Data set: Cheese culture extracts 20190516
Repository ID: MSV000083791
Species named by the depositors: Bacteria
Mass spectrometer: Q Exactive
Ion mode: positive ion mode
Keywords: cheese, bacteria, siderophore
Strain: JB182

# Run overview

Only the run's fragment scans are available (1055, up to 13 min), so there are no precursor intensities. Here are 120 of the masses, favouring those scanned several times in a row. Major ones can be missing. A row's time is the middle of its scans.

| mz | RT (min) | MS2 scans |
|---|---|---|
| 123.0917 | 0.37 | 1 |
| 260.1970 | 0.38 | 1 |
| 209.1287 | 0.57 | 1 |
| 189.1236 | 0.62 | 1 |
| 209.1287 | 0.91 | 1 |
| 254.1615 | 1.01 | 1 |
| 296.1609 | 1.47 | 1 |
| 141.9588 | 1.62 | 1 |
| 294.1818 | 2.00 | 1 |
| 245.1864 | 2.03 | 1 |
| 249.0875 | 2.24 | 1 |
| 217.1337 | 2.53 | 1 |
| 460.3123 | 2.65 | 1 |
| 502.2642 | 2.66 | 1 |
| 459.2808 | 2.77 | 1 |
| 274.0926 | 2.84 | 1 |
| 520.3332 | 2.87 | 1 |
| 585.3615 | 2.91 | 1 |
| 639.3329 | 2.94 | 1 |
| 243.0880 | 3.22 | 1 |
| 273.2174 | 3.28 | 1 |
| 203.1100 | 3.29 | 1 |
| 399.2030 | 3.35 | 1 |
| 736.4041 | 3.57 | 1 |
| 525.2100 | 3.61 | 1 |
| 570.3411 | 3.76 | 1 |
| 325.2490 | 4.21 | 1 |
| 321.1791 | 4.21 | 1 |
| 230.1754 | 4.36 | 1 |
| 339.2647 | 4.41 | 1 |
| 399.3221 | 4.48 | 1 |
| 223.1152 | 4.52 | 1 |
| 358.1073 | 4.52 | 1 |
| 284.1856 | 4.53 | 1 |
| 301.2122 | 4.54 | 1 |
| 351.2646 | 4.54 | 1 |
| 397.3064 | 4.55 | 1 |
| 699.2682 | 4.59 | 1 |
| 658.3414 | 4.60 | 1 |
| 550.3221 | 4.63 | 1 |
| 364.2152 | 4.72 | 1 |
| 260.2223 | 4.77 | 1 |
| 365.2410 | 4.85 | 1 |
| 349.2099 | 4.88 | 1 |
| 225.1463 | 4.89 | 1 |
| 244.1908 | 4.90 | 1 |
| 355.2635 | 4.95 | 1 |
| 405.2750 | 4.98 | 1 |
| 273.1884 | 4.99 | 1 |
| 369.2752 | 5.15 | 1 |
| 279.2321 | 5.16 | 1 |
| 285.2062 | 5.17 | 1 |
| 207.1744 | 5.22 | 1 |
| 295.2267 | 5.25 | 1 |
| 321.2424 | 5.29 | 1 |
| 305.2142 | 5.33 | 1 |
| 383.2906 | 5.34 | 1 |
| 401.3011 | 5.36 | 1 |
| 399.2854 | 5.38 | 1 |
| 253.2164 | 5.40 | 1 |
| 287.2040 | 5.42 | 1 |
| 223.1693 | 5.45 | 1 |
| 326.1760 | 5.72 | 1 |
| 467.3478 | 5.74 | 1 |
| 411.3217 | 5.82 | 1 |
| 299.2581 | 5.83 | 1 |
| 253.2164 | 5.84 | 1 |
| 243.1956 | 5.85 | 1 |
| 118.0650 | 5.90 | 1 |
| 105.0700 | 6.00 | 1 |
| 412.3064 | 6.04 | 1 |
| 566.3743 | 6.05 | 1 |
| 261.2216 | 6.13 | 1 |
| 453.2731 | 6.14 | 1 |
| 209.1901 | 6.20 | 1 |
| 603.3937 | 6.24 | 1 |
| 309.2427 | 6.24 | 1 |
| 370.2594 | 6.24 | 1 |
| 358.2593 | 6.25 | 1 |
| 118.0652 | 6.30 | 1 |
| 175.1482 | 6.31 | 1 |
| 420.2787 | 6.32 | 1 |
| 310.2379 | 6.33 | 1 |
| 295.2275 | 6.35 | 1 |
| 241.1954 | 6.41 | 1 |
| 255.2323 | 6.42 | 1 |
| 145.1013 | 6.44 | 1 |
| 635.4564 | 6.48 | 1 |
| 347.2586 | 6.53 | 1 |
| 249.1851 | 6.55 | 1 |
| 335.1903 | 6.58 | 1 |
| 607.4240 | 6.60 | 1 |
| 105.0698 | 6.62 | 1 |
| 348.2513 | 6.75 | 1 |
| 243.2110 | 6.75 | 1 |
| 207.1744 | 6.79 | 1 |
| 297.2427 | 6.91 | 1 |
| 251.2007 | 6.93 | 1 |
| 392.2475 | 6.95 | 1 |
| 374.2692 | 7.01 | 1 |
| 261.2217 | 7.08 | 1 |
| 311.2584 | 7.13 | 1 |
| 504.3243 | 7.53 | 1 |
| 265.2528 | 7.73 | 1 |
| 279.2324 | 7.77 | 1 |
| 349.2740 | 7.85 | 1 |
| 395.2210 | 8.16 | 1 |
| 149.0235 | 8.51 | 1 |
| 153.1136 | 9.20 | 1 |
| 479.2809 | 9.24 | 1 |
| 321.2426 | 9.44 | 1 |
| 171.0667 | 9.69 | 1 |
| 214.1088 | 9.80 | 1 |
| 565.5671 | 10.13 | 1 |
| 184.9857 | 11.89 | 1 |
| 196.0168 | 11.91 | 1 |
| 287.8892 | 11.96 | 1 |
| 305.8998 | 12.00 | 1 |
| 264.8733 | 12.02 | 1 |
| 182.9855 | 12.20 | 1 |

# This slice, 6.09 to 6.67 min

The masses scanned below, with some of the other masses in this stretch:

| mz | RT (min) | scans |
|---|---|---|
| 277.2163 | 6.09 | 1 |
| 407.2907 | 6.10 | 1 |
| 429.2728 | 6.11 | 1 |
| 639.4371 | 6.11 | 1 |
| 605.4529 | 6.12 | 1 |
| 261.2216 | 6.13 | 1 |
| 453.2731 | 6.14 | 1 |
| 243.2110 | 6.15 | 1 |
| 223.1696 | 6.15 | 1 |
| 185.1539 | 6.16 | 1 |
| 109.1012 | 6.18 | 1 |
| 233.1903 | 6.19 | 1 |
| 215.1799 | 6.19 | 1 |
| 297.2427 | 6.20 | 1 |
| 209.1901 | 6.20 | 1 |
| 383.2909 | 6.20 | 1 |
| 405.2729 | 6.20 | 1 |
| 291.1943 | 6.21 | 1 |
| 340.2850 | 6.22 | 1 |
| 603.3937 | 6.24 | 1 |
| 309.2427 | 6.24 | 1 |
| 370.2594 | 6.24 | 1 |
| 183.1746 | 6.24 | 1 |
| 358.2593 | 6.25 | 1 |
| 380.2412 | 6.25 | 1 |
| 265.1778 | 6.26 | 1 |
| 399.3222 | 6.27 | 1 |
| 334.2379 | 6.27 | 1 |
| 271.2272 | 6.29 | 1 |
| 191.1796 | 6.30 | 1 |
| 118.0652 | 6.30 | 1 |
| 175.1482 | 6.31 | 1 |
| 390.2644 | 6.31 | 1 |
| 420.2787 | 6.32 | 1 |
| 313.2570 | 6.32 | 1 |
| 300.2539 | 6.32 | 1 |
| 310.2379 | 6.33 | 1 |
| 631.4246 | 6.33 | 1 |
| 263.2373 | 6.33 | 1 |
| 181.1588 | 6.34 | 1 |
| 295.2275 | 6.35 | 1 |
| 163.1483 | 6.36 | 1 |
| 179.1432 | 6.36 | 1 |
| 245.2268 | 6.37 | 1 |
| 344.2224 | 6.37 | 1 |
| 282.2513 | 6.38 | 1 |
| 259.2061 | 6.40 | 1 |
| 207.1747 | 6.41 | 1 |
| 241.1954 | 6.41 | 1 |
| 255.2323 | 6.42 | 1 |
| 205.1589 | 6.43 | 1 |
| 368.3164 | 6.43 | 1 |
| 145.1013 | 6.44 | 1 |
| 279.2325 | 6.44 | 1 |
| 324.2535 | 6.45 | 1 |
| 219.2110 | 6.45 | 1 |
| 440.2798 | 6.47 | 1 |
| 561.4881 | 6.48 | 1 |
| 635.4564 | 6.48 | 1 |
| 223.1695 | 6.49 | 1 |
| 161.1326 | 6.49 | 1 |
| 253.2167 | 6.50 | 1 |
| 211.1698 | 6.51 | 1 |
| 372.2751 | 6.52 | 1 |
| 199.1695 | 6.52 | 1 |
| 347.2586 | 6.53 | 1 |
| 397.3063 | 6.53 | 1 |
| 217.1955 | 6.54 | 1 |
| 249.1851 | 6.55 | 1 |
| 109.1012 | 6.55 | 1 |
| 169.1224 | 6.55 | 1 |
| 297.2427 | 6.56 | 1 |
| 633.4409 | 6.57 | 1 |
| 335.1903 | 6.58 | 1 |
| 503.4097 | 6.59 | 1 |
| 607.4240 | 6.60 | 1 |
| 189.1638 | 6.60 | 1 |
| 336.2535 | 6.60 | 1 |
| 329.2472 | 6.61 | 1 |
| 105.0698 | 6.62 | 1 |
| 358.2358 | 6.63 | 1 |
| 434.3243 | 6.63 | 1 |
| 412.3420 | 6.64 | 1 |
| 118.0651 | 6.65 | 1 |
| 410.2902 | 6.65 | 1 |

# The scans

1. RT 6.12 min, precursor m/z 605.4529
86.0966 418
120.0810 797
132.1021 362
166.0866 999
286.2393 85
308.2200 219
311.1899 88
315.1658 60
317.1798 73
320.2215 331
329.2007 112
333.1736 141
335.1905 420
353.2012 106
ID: Low-mass fragments fit 166.0866 C9H12NO2+, 132.1021 C6H14NO2+, 120.0810 C8H10N+, 86.0966 C5H12N+. Commonly read as 120.0810 (phenylalanine immonium), 86.0966 (leucine or isoleucine immonium), though other structures fit. Formula: undetermined. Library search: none.

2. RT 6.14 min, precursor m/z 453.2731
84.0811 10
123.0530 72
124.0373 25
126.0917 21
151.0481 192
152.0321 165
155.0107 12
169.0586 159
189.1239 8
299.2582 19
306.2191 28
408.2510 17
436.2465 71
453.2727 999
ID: Ion C25H38N2NaO4+, likely [M+Na]+ of C25H38N2O4; structure open. (p = 0.75).
Peak formulas, by exact mass:
84.0811 C5H10N+
123.0530 C4H8N2NaO+
124.0373 C4H7NNaO2+
126.0917 C7H12NO+
151.0481 C5H8N2NaO2+
152.0321 C5H7NNaO3+
169.0586 C5H10N2NaO3+
189.1239 C8H17N2O3+
299.2582 C18H35O3+
306.2191 C20H29NNa+
408.2510 C24H35NNaO3+ (CH3NO lost)
436.2465 C25H35NNaO4+ (NH3 lost)
453.2727 precursor

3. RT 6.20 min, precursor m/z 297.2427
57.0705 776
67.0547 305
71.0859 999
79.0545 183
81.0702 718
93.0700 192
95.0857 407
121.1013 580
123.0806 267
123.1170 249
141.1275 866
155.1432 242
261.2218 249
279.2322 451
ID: Composition C18H33O3+; not identified further. (p = 1.00).
Peak formulas, by exact mass:
57.0705 C4H9+
67.0547 C5H7+
71.0859 C5H11+
79.0545 C6H7+
81.0702 C6H9+
93.0700 C7H9+
95.0857 C7H11+
121.1013 C9H13+
123.0806 C8H11O+
123.1170 C9H15+
141.1275 C9H17O+
155.1432 C10H19O+
261.2218 C18H29O+ (2 H2O lost)
279.2322 C18H31O2+ (H2O lost)

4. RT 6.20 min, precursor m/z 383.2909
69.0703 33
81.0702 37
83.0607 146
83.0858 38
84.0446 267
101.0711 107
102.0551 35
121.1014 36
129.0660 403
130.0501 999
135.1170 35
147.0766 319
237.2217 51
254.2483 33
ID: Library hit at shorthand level: FA 16:1 amide of glutamine | C21H38N2O4 | [M+H]+. Compound class: N-acyl amide.
Peak formulas, by exact mass:
81.0702 C6H9+
83.0607 C4H7N2+
83.0858 C6H11+
84.0446 C4H6NO+
101.0711 C4H9N2O+
102.0551 C4H8NO2+
121.1014 C9H13+
129.0660 C5H9N2O2+
130.0501 C5H8NO3+
135.1170 C10H15+
147.0766 C5H11N2O3+
237.2217 C16H29O+
254.2483 C16H32NO+

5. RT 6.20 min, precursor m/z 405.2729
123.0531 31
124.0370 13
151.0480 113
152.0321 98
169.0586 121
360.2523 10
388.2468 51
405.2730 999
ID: Elutes with scan 4, and the two masses fit one molecule, C21H38N2O4, as [M+H]+ there and [M+Na]+ here. Probably FA 16:1 amide of glutamine, C21H38N2O4, as [M+Na]+. (p = 0.76).
Peak formulas, by exact mass:
123.0531 C4H8N2NaO+
124.0370 C4H7NNaO2+
151.0480 C5H8N2NaO2+
152.0321 C5H7NNaO3+
169.0586 C5H10N2NaO3+
360.2523 C20H35NNaO3+ (CH3NO lost)
388.2468 C21H35NNaO4+ (NH3 lost)
405.2730 precursor

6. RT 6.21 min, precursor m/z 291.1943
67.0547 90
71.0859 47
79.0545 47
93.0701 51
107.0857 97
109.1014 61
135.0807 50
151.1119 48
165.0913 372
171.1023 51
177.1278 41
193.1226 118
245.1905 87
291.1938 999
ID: Low-mass fragments fit 171.1023 C9H15O3+, 165.0913 C10H13O2+, 151.1119 C10H15O+, 135.0807 C9H11O+, 109.1014 C8H13+, 107.0857 C8H11+, 93.0701 C7H9+, 79.0545 C6H7+, 71.0859 C5H11+, 67.0547 C5H7+. Formula: undetermined. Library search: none.

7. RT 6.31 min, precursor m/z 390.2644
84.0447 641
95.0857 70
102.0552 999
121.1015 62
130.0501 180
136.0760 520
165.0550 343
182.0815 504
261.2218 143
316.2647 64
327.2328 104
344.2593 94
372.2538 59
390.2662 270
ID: Composition C23H36NO4+; not identified further. (p = 0.99).
Peak formulas, by exact mass:
84.0447 C4H6NO+
95.0857 C7H11+
102.0552 C4H8NO2+
121.1015 C9H13+
130.0501 C5H8NO3+
136.0760 C8H10NO+
165.0550 C9H9O3+
182.0815 C9H12NO3+
261.2218 C18H29O+
316.2647 C21H34NO+ (C2H2O3 lost)
327.2328 C22H31O2+ (CH5NO2 lost)
344.2593 C22H34NO2+ (CH2O2 lost)
372.2538 C23H34NO3+ (H2O lost)
390.2662 precursor

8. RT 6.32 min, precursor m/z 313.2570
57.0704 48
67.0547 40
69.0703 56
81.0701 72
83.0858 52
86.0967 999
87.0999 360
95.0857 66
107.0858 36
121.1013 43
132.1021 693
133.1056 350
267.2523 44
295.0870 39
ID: Low-mass fragments fit 132.1021 C6H14NO2+, 95.0857 C7H11+, 86.0967 C5H12N+, 83.0858 C6H11+, 81.0701 C6H9+, 69.0703 C5H9+. Commonly read as 86.0967 (leucine or isoleucine immonium), though other structures fit. Formula: undetermined. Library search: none.

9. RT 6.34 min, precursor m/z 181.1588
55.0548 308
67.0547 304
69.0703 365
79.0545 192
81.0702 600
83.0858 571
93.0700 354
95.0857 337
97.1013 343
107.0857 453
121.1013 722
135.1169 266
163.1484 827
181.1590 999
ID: Composition C12H21O+; not identified further. (p = 1.00).
Peak formulas, by exact mass:
55.0548 C4H7+
67.0547 C5H7+
69.0703 C5H9+
79.0545 C6H7+
81.0702 C6H9+
83.0858 C6H11+ (C6H10O lost)
93.0700 C7H9+ (C5H12O lost)
95.0857 C7H11+ (C5H10O lost)
97.1013 C7H13+ (C5H8O lost)
107.0857 C8H11+ (C4H10O lost)
121.1013 C9H13+ (C3H8O lost)
135.1169 C10H15+ (C2H6O lost)
163.1484 C12H19+ (H2O lost)
181.1590 precursor

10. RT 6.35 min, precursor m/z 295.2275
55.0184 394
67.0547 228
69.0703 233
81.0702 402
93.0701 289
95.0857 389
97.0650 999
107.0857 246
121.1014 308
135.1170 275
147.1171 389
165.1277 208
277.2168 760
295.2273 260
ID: Ion C18H31O3+, likely [M+H]+ of C18H30O3; structure open. (p = 0.74).
Peak formulas, by exact mass:
55.0184 C3H3O+
67.0547 C5H7+
69.0703 C5H9+
81.0702 C6H9+
93.0701 C7H9+
95.0857 C7H11+
97.0650 C6H9O+
107.0857 C8H11+
121.1014 C9H13+
135.1170 C10H15+
147.1171 C11H15+
165.1277 C11H17O+
277.2168 C18H29O2+ (H2O lost)
295.2273 precursor

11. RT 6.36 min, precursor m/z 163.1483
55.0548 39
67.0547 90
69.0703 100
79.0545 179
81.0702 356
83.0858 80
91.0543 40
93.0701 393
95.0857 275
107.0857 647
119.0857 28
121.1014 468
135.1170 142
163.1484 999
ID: Composition C12H19+; not identified further. (p = 0.99).
Peak formulas, by exact mass:
55.0548 C4H7+
67.0547 C5H7+ (C7H12 lost)
69.0703 C5H9+ (C7H10 lost)
79.0545 C6H7+ (C6H12 lost)
81.0702 C6H9+ (C6H10 lost)
83.0858 C6H11+ (C6H8 lost)
91.0543 C7H7+ (C5H12 lost)
93.0701 C7H9+ (C5H10 lost)
95.0857 C7H11+ (C5H8 lost)
107.0857 C8H11+ (C4H8 lost)
119.0857 C9H11+ (C3H8 lost)
121.1014 C9H13+ (C3H6 lost)
135.1170 C10H15+ (C2H4 lost)
163.1484 precursor

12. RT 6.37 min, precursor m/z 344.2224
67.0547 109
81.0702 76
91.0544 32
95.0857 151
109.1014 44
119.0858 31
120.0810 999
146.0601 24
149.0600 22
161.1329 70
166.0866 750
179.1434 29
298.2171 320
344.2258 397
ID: Composition C21H30NO3+; not identified further. (p = 1.00). Class: Carboxylic acids and derivatives.
Peak formulas, by exact mass:
67.0547 C5H7+
81.0702 C6H9+
95.0857 C7H11+
109.1014 C8H13+
120.0810 C8H10N+
161.1329 C12H17+
166.0866 C9H12NO2+
298.2171 C20H28NO+ (CH2O2 lost)
344.2258 precursor

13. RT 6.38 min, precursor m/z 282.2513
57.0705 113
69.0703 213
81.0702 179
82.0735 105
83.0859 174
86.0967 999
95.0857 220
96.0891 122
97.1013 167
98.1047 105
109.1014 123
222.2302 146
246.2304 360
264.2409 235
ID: Losses from the precursor: H2O to 264.2409, 2 H2O to 246.2304, C2H4O2 to 222.2302. Low-mass fragments fit 86.0967 C5H12N+, 81.0702 C6H9+, 69.0703 C5H9+, 57.0705 C4H9+. Commonly read as 86.0967 (leucine or isoleucine immonium), though other structures fit. Formula: undetermined. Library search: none.

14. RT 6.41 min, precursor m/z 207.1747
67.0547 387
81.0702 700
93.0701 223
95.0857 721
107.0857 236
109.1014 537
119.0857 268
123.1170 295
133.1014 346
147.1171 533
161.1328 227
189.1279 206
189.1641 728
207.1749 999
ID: Composition C14H23O+; not identified further. (p = 1.00).
Peak formulas, by exact mass:
67.0547 C5H7+
81.0702 C6H9+
93.0701 C7H9+
95.0857 C7H11+
107.0857 C8H11+
109.1014 C8H13+ (C6H10O lost)
119.0857 C9H11+ (C5H12O lost)
123.1170 C9H15+ (C5H8O lost)
133.1014 C10H13+ (C4H10O lost)
147.1171 C11H15+ (C3H8O lost)
161.1328 C12H17+ (C2H6O lost)
189.1641 C14H21+ (H2O lost)
207.1749 precursor

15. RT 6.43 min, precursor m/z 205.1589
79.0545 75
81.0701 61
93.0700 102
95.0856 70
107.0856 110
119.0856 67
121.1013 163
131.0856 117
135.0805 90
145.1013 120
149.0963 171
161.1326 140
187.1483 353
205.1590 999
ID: Composition C14H21O+; not identified further. (p = 1.00).
Peak formulas, by exact mass:
79.0545 C6H7+
81.0701 C6H9+
93.0700 C7H9+
95.0856 C7H11+
107.0856 C8H11+ (C6H10O lost)
119.0856 C9H11+ (C5H10O lost)
121.1013 C9H13+ (C5H8O lost)
131.0856 C10H11+ (C4H10O lost)
135.0805 C9H11O+ (C5H10 lost)
145.1013 C11H13+ (C3H8O lost)
149.0963 C10H13O+ (C4H8 lost)
161.1326 C12H17+ (C2H4O lost)
187.1483 C14H19+ (H2O lost)
205.1590 precursor

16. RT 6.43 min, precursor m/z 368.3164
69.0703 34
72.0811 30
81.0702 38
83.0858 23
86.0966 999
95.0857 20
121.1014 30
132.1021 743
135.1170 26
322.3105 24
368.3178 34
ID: A weak lead: FA 16:1 amide of leucine, C22H41NO3, [M+H]+. (p = 0.65).
Peak formulas, by exact mass:
86.0966 C5H12N+
132.1021 C6H14NO2+
368.3178 precursor

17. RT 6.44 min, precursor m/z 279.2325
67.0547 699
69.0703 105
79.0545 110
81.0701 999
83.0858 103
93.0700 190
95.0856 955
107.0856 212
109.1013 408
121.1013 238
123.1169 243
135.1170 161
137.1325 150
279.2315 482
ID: Composition C18H31O2+; not identified further. (p = 1.00). Class: Fatty Acyls.
Peak formulas, by exact mass:
67.0547 C5H7+
69.0703 C5H9+
79.0545 C6H7+
81.0701 C6H9+
83.0858 C6H11+
93.0700 C7H9+
95.0856 C7H11+
107.0856 C8H11+
109.1013 C8H13+
121.1013 C9H13+
123.1169 C9H15+
135.1170 C10H15+
137.1325 C10H17+
279.2315 precursor

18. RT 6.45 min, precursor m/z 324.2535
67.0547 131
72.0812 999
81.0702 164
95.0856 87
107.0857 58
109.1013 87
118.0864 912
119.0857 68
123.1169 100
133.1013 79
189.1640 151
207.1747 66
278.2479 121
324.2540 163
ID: [M+H]+ of FA 14:2 amide of valine, C19H33NO3; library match, given at the level the spectrum supports.
Peak formulas, by exact mass:
67.0547 C5H7+
72.0812 C4H10N+
81.0702 C6H9+
95.0856 C7H11+
107.0857 C8H11+
109.1013 C8H13+
118.0864 C5H12NO2+
119.0857 C9H11+
123.1169 C9H15+
133.1013 C10H13+
189.1640 C14H21+
207.1747 C14H23O+
278.2479 C18H32NO+ (CH2O2 lost)
324.2540 precursor

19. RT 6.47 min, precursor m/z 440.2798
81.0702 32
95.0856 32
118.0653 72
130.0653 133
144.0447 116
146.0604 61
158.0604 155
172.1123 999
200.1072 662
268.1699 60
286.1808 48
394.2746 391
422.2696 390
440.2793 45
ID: Composition C27H38NO4+; not identified further. (p = 0.98). Class: Indoles and derivatives.
Peak formulas, by exact mass:
118.0653 C8H8N+
130.0653 C9H8N+
144.0447 C9H6NO+
146.0604 C9H8NO+
158.0604 C10H8NO+
172.1123 C12H14N+
200.1072 C13H14NO+
268.1699 C18H22NO+
286.1808 C18H24NO2+
394.2746 C26H36NO2+ (CH2O2 lost)
422.2696 C27H36NO3+ (H2O lost)
440.2793 precursor

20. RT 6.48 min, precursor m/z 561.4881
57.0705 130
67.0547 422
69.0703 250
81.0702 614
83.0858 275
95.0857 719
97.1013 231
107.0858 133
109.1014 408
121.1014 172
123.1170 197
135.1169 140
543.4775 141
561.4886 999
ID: Composition C36H65O4+; not identified further. (p = 1.00).
Peak formulas, by exact mass:
57.0705 C4H9+
67.0547 C5H7+
69.0703 C5H9+
81.0702 C6H9+
83.0858 C6H11+
95.0857 C7H11+
97.1013 C7H13+
107.0858 C8H11+
109.1014 C8H13+
121.1014 C9H13+
123.1170 C9H15+
135.1169 C10H15+
543.4775 C36H63O3+ (H2O lost)
561.4886 precursor

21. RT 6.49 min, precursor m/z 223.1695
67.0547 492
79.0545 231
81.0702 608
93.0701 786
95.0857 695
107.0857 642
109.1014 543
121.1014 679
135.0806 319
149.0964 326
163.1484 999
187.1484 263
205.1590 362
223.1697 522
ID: Composition C14H23O2+; not identified further. (p = 1.00).
Peak formulas, by exact mass:
67.0547 C5H7+
79.0545 C6H7+
81.0702 C6H9+
93.0701 C7H9+
95.0857 C7H11+
107.0857 C8H11+
109.1014 C8H13+
121.1014 C9H13+
135.0806 C9H11O+ (C5H12O lost)
149.0964 C10H13O+ (C4H10O lost)
163.1484 C12H19+ (C2H4O2 lost)
187.1484 C14H19+ (2 H2O lost)
205.1590 C14H21O+ (H2O lost)
223.1697 precursor

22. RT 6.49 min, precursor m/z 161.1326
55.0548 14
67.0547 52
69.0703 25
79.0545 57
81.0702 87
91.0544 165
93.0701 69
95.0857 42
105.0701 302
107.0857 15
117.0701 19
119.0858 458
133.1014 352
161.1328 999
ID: Composition C12H17+; not identified further. (p = 0.99).
Peak formulas, by exact mass:
67.0547 C5H7+ (C7H10 lost)
69.0703 C5H9+ (C7H8 lost)
79.0545 C6H7+ (C6H10 lost)
81.0702 C6H9+ (C6H8 lost)
91.0544 C7H7+ (C5H10 lost)
93.0701 C7H9+ (C5H8 lost)
95.0857 C7H11+ (C5H6 lost)
105.0701 C8H9+ (C4H8 lost)
117.0701 C9H9+ (C3H8 lost)
119.0858 C9H11+ (C3H6 lost)
133.1014 C10H13+ (C2H4 lost)
161.1328 precursor

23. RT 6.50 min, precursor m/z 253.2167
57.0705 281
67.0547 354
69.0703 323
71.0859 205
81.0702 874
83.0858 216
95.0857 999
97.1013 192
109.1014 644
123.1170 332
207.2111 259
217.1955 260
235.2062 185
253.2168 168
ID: Level 3: related to the [M+H-2H2O]+ ion of 8-hydroxy-8-(3-octyloxiran-2-yl)octanoic acid, CCCCCCCCC1OC1C(O)CCCCCCC(=O)O, with -C2H2 (-26.0157 Da). That gives C16H29O2+. Treat the relationship as a lead only.
Peak formulas, by exact mass:
57.0705 C4H9+
67.0547 C5H7+
69.0703 C5H9+
71.0859 C5H11+
81.0702 C6H9+
83.0858 C6H11+
95.0857 C7H11+
97.1013 C7H13+
109.1014 C8H13+
123.1170 C9H15+
207.2111 C15H27+ (CH2O2 lost)
217.1955 C16H25+ (2 H2O lost)
235.2062 C16H27O+ (H2O lost)
253.2168 precursor

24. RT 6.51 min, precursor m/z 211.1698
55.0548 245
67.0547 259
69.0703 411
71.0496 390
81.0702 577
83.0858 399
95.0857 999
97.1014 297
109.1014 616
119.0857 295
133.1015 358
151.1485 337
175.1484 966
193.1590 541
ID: Probably FA 13:1;O, C13H24O3, as [M+H-H2O]+. (p = 0.74).
Peak formulas, by exact mass:
55.0548 C4H7+
67.0547 C5H7+
69.0703 C5H9+
71.0496 C4H7O+
81.0702 C6H9+
83.0858 C6H11+
95.0857 C7H11+
97.1014 C7H13+
109.1014 C8H13+
133.1015 C10H13+
151.1485 C11H19+ (C2H4O2 lost)
175.1484 C13H19+ (2 H2O lost)
193.1590 C13H21O+ (H2O lost)

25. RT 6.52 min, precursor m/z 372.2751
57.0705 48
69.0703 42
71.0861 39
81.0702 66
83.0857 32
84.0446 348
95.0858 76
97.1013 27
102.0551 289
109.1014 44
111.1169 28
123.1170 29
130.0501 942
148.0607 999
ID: Ion C20H38NO5+, likely [M+H]+ of C20H37NO5; structure open. (p = 1.00). Class: Carboxylic acids and derivatives.
Peak formulas, by exact mass:
57.0705 C4H9+
69.0703 C5H9+
81.0702 C6H9+
84.0446 C4H6NO+
95.0858 C7H11+
102.0551 C4H8NO2+
109.1014 C8H13+
130.0501 C5H8NO3+
148.0607 C5H10NO4+
Structure candidates for C20H37NO5 [M+H]+, most likely first:
2-(pentadecanoylamino)pentanedioic acid, CCCCCCCCCCCCCCC(=O)NC(CCC(=O)O)C(=O)O (in silico), p=10%
not listed, p=90%

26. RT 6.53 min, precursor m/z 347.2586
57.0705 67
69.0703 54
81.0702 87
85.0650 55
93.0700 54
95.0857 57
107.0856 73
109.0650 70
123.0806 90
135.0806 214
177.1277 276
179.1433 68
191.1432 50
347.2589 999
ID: Composition C22H35O3+; not identified further. (p = 0.98).
Peak formulas, by exact mass:
57.0705 C4H9+
69.0703 C5H9+
81.0702 C6H9+
85.0650 C5H9O+
93.0700 C7H9+
95.0857 C7H11+
107.0856 C8H11+
109.0650 C7H9O+
123.0806 C8H11O+
135.0806 C9H11O+
177.1277 C12H17O+
179.1433 C12H19O+
191.1432 C13H19O+
347.2589 precursor
Structure candidates for C22H34O3 [M+H]+, most likely first:
CCCC=Cc1oc(C=CCCCCCCCCC(=O)O)c(C)c1C (in silico), p=10%
not listed, p=90%

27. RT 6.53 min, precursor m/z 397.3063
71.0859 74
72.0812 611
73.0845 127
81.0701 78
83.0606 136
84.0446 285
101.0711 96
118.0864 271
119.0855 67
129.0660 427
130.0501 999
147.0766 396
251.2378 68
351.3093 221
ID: Ion C22H41N2O4+, likely [M+H]+ of C22H40N2O4; structure open. (p = 0.89). Class: Carboxylic acids and derivatives.
Peak formulas, by exact mass:
71.0859 C5H11+
72.0812 C4H10N+
81.0701 C6H9+
83.0606 C4H7N2+
84.0446 C4H6NO+
101.0711 C4H9N2O+
118.0864 C5H12NO2+
119.0855 C9H11+
129.0660 C5H9N2O2+
130.0501 C5H8NO3+
147.0766 C5H11N2O3+
251.2378 C17H31O+

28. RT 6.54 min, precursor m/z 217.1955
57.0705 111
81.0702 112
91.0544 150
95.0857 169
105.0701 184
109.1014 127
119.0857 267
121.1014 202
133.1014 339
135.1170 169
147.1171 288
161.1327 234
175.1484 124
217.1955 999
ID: Composition C16H25+; not identified further. (p = 1.00).
Peak formulas, by exact mass:
57.0705 C4H9+
81.0702 C6H9+
91.0544 C7H7+
95.0857 C7H11+
105.0701 C8H9+
109.1014 C8H13+
119.0857 C9H11+ (C7H14 lost)
121.1014 C9H13+ (C7H12 lost)
133.1014 C10H13+ (C6H12 lost)
135.1170 C10H15+ (C6H10 lost)
147.1171 C11H15+ (C5H10 lost)
161.1327 C12H17+ (C4H8 lost)
175.1484 C13H19+ (C3H6 lost)
217.1955 precursor

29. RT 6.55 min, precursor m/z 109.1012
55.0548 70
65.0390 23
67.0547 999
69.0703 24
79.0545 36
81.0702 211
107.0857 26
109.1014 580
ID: Composition C8H13+; not identified further. (p = 1.00).
Peak formulas, by exact mass:
55.0548 C4H7+ (C4H6 lost)
67.0547 C5H7+ (C3H6 lost)
81.0702 C6H9+ (C2H4 lost)
109.1014 precursor

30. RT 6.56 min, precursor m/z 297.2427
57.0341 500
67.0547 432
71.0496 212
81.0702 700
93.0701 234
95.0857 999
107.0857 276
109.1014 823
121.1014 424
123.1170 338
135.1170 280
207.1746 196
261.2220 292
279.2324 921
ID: Composition C18H33O3+; not identified further. (p = 1.00).
Peak formulas, by exact mass:
57.0341 C3H5O+
67.0547 C5H7+
71.0496 C4H7O+
81.0702 C6H9+
93.0701 C7H9+
95.0857 C7H11+
107.0857 C8H11+
109.1014 C8H13+
121.1014 C9H13+
123.1170 C9H15+
135.1170 C10H15+
207.1746 C14H23O+ (C4H10O2 lost)
261.2220 C18H29O+ (2 H2O lost)
279.2324 C18H31O2+ (H2O lost)

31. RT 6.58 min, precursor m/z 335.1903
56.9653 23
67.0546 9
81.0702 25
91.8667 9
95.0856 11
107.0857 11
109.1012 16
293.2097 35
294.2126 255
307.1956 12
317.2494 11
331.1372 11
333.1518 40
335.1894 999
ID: Low-mass fragments fit 109.1012 C8H13+, 81.0702 C6H9+. Formula: undetermined. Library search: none.

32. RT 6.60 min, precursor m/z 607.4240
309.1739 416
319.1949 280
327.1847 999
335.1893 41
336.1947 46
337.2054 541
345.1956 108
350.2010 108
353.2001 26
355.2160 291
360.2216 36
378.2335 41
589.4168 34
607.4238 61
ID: Candidate ion formulas, none certain: C35H60ClN2O4+, score 0.09. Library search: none.

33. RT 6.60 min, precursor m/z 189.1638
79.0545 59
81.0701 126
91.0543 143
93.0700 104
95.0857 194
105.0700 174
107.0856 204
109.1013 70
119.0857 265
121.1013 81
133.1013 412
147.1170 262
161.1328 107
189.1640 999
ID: Composition C14H21+; not identified further. (p = 1.00).
Peak formulas, by exact mass:
79.0545 C6H7+
81.0701 C6H9+
91.0543 C7H7+ (C7H14 lost)
93.0700 C7H9+ (C7H12 lost)
95.0857 C7H11+ (C7H10 lost)
105.0700 C8H9+ (C6H12 lost)
107.0856 C8H11+ (C6H10 lost)
109.1013 C8H13+ (C6H8 lost)
119.0857 C9H11+ (C5H10 lost)
121.1013 C9H13+ (C5H8 lost)
133.1013 C10H13+ (C4H8 lost)
147.1170 C11H15+ (C3H6 lost)
161.1328 C12H17+ (C2H4 lost)
189.1640 precursor

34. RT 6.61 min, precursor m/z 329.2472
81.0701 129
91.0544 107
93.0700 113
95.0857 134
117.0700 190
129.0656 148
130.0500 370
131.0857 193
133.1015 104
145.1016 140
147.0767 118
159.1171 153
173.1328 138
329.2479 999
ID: Composition C22H33O2+; not identified further. (p = 1.00).
Peak formulas, by exact mass:
81.0701 C6H9+
91.0544 C7H7+
93.0700 C7H9+
95.0857 C7H11+
117.0700 C9H9+
131.0857 C10H11+
133.1015 C10H13+
145.1016 C11H13+
159.1171 C12H15+
173.1328 C13H17+
329.2479 precursor

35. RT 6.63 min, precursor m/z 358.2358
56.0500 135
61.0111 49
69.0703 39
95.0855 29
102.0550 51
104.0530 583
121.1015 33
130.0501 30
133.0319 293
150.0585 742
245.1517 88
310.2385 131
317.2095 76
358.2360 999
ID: Composition C20H33NNaO3+; not identified further. This ion alone may not settle the call. Some main peaks are unassigned, so the spectrum may be mixed.

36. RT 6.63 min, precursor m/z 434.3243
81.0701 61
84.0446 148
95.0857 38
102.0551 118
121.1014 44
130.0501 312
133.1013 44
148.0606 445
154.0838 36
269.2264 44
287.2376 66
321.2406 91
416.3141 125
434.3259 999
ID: A weak lead: FA 18:1;O amide of leucine, C24H45NO4, [M+Na]+. This ion alone may not settle the call. (p = 0.52).
Peak formulas, by exact mass:
81.0701 C6H9+
84.0446 C4H6NO+
95.0857 C7H11+
102.0551 C4H8NO2+
121.1014 C9H13+
130.0501 C5H8NO3+
133.1013 C10H13+
148.0606 C5H10NO4+
154.0838 C6H13NNaO2+
321.2406 C18H34NaO3+
416.3141 C24H43NNaO3+ (H2O lost)
434.3259 precursor

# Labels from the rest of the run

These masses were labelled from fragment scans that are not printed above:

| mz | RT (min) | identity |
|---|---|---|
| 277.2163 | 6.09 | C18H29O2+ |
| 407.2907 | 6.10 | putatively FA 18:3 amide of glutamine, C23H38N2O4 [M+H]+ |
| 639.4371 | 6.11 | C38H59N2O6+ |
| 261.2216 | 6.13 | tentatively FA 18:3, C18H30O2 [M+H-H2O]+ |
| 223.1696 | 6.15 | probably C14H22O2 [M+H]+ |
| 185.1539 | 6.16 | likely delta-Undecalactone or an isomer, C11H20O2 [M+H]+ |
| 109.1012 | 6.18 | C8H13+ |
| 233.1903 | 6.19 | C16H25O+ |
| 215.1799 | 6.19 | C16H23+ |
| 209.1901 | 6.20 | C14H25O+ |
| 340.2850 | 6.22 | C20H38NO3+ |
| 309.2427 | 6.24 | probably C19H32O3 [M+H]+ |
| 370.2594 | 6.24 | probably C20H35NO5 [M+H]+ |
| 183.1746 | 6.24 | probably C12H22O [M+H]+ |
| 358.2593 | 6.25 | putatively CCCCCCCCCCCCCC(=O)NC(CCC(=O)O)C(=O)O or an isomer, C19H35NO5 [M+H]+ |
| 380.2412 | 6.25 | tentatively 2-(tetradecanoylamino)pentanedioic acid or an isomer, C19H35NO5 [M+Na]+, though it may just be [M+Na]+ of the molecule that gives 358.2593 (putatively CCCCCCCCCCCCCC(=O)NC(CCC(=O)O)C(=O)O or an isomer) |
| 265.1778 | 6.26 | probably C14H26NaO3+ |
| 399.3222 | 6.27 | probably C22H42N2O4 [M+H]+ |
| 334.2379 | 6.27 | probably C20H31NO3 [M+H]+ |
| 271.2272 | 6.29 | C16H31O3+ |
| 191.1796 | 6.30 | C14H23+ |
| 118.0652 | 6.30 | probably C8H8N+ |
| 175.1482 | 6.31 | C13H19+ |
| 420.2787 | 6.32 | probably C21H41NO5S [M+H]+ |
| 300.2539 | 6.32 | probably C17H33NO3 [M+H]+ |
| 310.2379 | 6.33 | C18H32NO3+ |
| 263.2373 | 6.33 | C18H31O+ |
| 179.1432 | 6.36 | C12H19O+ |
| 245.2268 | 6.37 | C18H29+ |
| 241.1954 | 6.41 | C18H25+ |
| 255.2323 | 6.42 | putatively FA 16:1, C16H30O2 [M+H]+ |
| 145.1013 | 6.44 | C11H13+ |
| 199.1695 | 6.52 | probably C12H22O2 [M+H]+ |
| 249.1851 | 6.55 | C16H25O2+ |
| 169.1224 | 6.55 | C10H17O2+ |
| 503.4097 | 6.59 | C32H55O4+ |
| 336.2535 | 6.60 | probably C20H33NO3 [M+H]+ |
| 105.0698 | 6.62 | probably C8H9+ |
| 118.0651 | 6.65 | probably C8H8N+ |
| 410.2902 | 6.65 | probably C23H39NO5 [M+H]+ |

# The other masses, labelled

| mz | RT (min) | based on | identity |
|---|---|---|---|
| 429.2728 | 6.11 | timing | probably [M+Na]+ of the molecule that gives 407.2907 (putatively FA 18:3 amide of glutamine) |
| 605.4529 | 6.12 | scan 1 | unknown |
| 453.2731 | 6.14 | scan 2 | probably C25H38N2O4 [M+Na]+ |
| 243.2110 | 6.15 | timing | probably [M+H-2H2O]+ of the molecule that gives 261.2216 (tentatively FA 18:3) |
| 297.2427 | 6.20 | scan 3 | C18H33O3+ |
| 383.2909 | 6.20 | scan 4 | putatively FA 16:1 amide of glutamine, C21H38N2O4 [M+H]+ |
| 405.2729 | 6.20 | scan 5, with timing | probably [M+Na]+ of the molecule that gives 383.2909 (putatively FA 16:1 amide of glutamine) |
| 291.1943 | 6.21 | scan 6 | unknown |
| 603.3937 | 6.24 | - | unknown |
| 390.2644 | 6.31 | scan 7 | C23H36NO4+ |
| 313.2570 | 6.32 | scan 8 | unknown |
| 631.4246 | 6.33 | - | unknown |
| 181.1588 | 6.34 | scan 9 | C12H21O+ |
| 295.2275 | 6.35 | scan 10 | probably C18H30O3 [M+H]+ |
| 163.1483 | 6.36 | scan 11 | C12H19+ |
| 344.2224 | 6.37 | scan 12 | C21H30NO3+ |
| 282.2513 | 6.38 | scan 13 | unknown |
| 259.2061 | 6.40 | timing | probably [M+H-2H2O]+ of the molecule that gives 295.2275 (C18H30O3) |
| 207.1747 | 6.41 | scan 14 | C14H23O+ |
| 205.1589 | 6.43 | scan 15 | C14H21O+ |
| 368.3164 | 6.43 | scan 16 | tentatively FA 16:1 amide of leucine, C22H41NO3 [M+H]+ |
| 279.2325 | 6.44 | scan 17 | C18H31O2+ |
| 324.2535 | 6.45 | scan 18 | putatively FA 14:2 amide of valine, C19H33NO3 [M+H]+ |
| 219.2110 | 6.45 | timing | probably [M+H-2H2O]+ of the molecule that gives 255.2323 (putatively FA 16:1) |
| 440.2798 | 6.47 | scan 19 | C27H38NO4+ |
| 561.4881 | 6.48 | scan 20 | C36H65O4+ |
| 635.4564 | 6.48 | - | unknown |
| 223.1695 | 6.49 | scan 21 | C14H23O2+ |
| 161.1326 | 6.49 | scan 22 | C12H17+ |
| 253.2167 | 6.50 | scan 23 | C16H29O2+ |
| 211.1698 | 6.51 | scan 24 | likely FA 13:1;O, C13H24O3 [M+H-H2O]+ |
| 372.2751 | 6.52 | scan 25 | probably C20H37NO5 [M+H]+ |
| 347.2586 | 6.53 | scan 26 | C22H35O3+ |
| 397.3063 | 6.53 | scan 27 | probably C22H40N2O4 [M+H]+ |
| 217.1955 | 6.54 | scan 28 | C16H25+ |
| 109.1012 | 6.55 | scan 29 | C8H13+ |
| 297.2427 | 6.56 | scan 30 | C18H33O3+ |
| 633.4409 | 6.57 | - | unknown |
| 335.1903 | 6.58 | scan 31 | unknown |
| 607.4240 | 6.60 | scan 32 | unknown |
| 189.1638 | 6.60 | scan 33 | C14H21+ |
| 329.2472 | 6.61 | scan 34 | C22H33O2+ |
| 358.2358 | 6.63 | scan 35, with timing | probably [M+Na]+ of the molecule that gives 336.2535 (C20H33NO3) |
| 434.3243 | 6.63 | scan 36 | tentatively FA 18:1;O amide of leucine, C24H45NO4 [M+Na]+ |
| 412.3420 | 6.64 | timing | probably [M+H]+ of the molecule that gives 434.3243 (tentatively FA 18:1;O amide of leucine) |

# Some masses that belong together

- At 6.10 min, 2 masses probably come from one molecule, putatively FA 18:3 amide of glutamine (C23H38N2O4): 407.2907 [M+H]+ and 429.2728 [M+Na]+.
- At 6.13 min, 2 masses probably come from one molecule, tentatively FA 18:3 (C18H30O2): 261.2216 [M+H-H2O]+ and 243.2110 [M+H-2H2O]+.
- At 6.20 min, 2 masses probably come from one molecule, putatively FA 16:1 amide of glutamine (C21H38N2O4): 383.2909 [M+H]+ and 405.2729 [M+Na]+.
- At 6.35 min, 2 masses probably come from one molecule, C18H30O3: 295.2275 [M+H]+ and 259.2061 [M+H-2H2O]+.
- At 6.42 min, 2 masses probably come from one molecule, putatively FA 16:1 (C16H30O2): 255.2323 [M+H]+ and 219.2110 [M+H-2H2O]+.
- At 6.60 min, 2 masses probably come from one molecule, C20H33NO3: 336.2535 [M+H]+ and 358.2358 [M+Na]+.
- At 6.63 min, 2 masses probably come from one molecule, tentatively FA 18:1;O amide of leucine (C24H45NO4): 434.3243 [M+Na]+ and 412.3420 [M+H]+.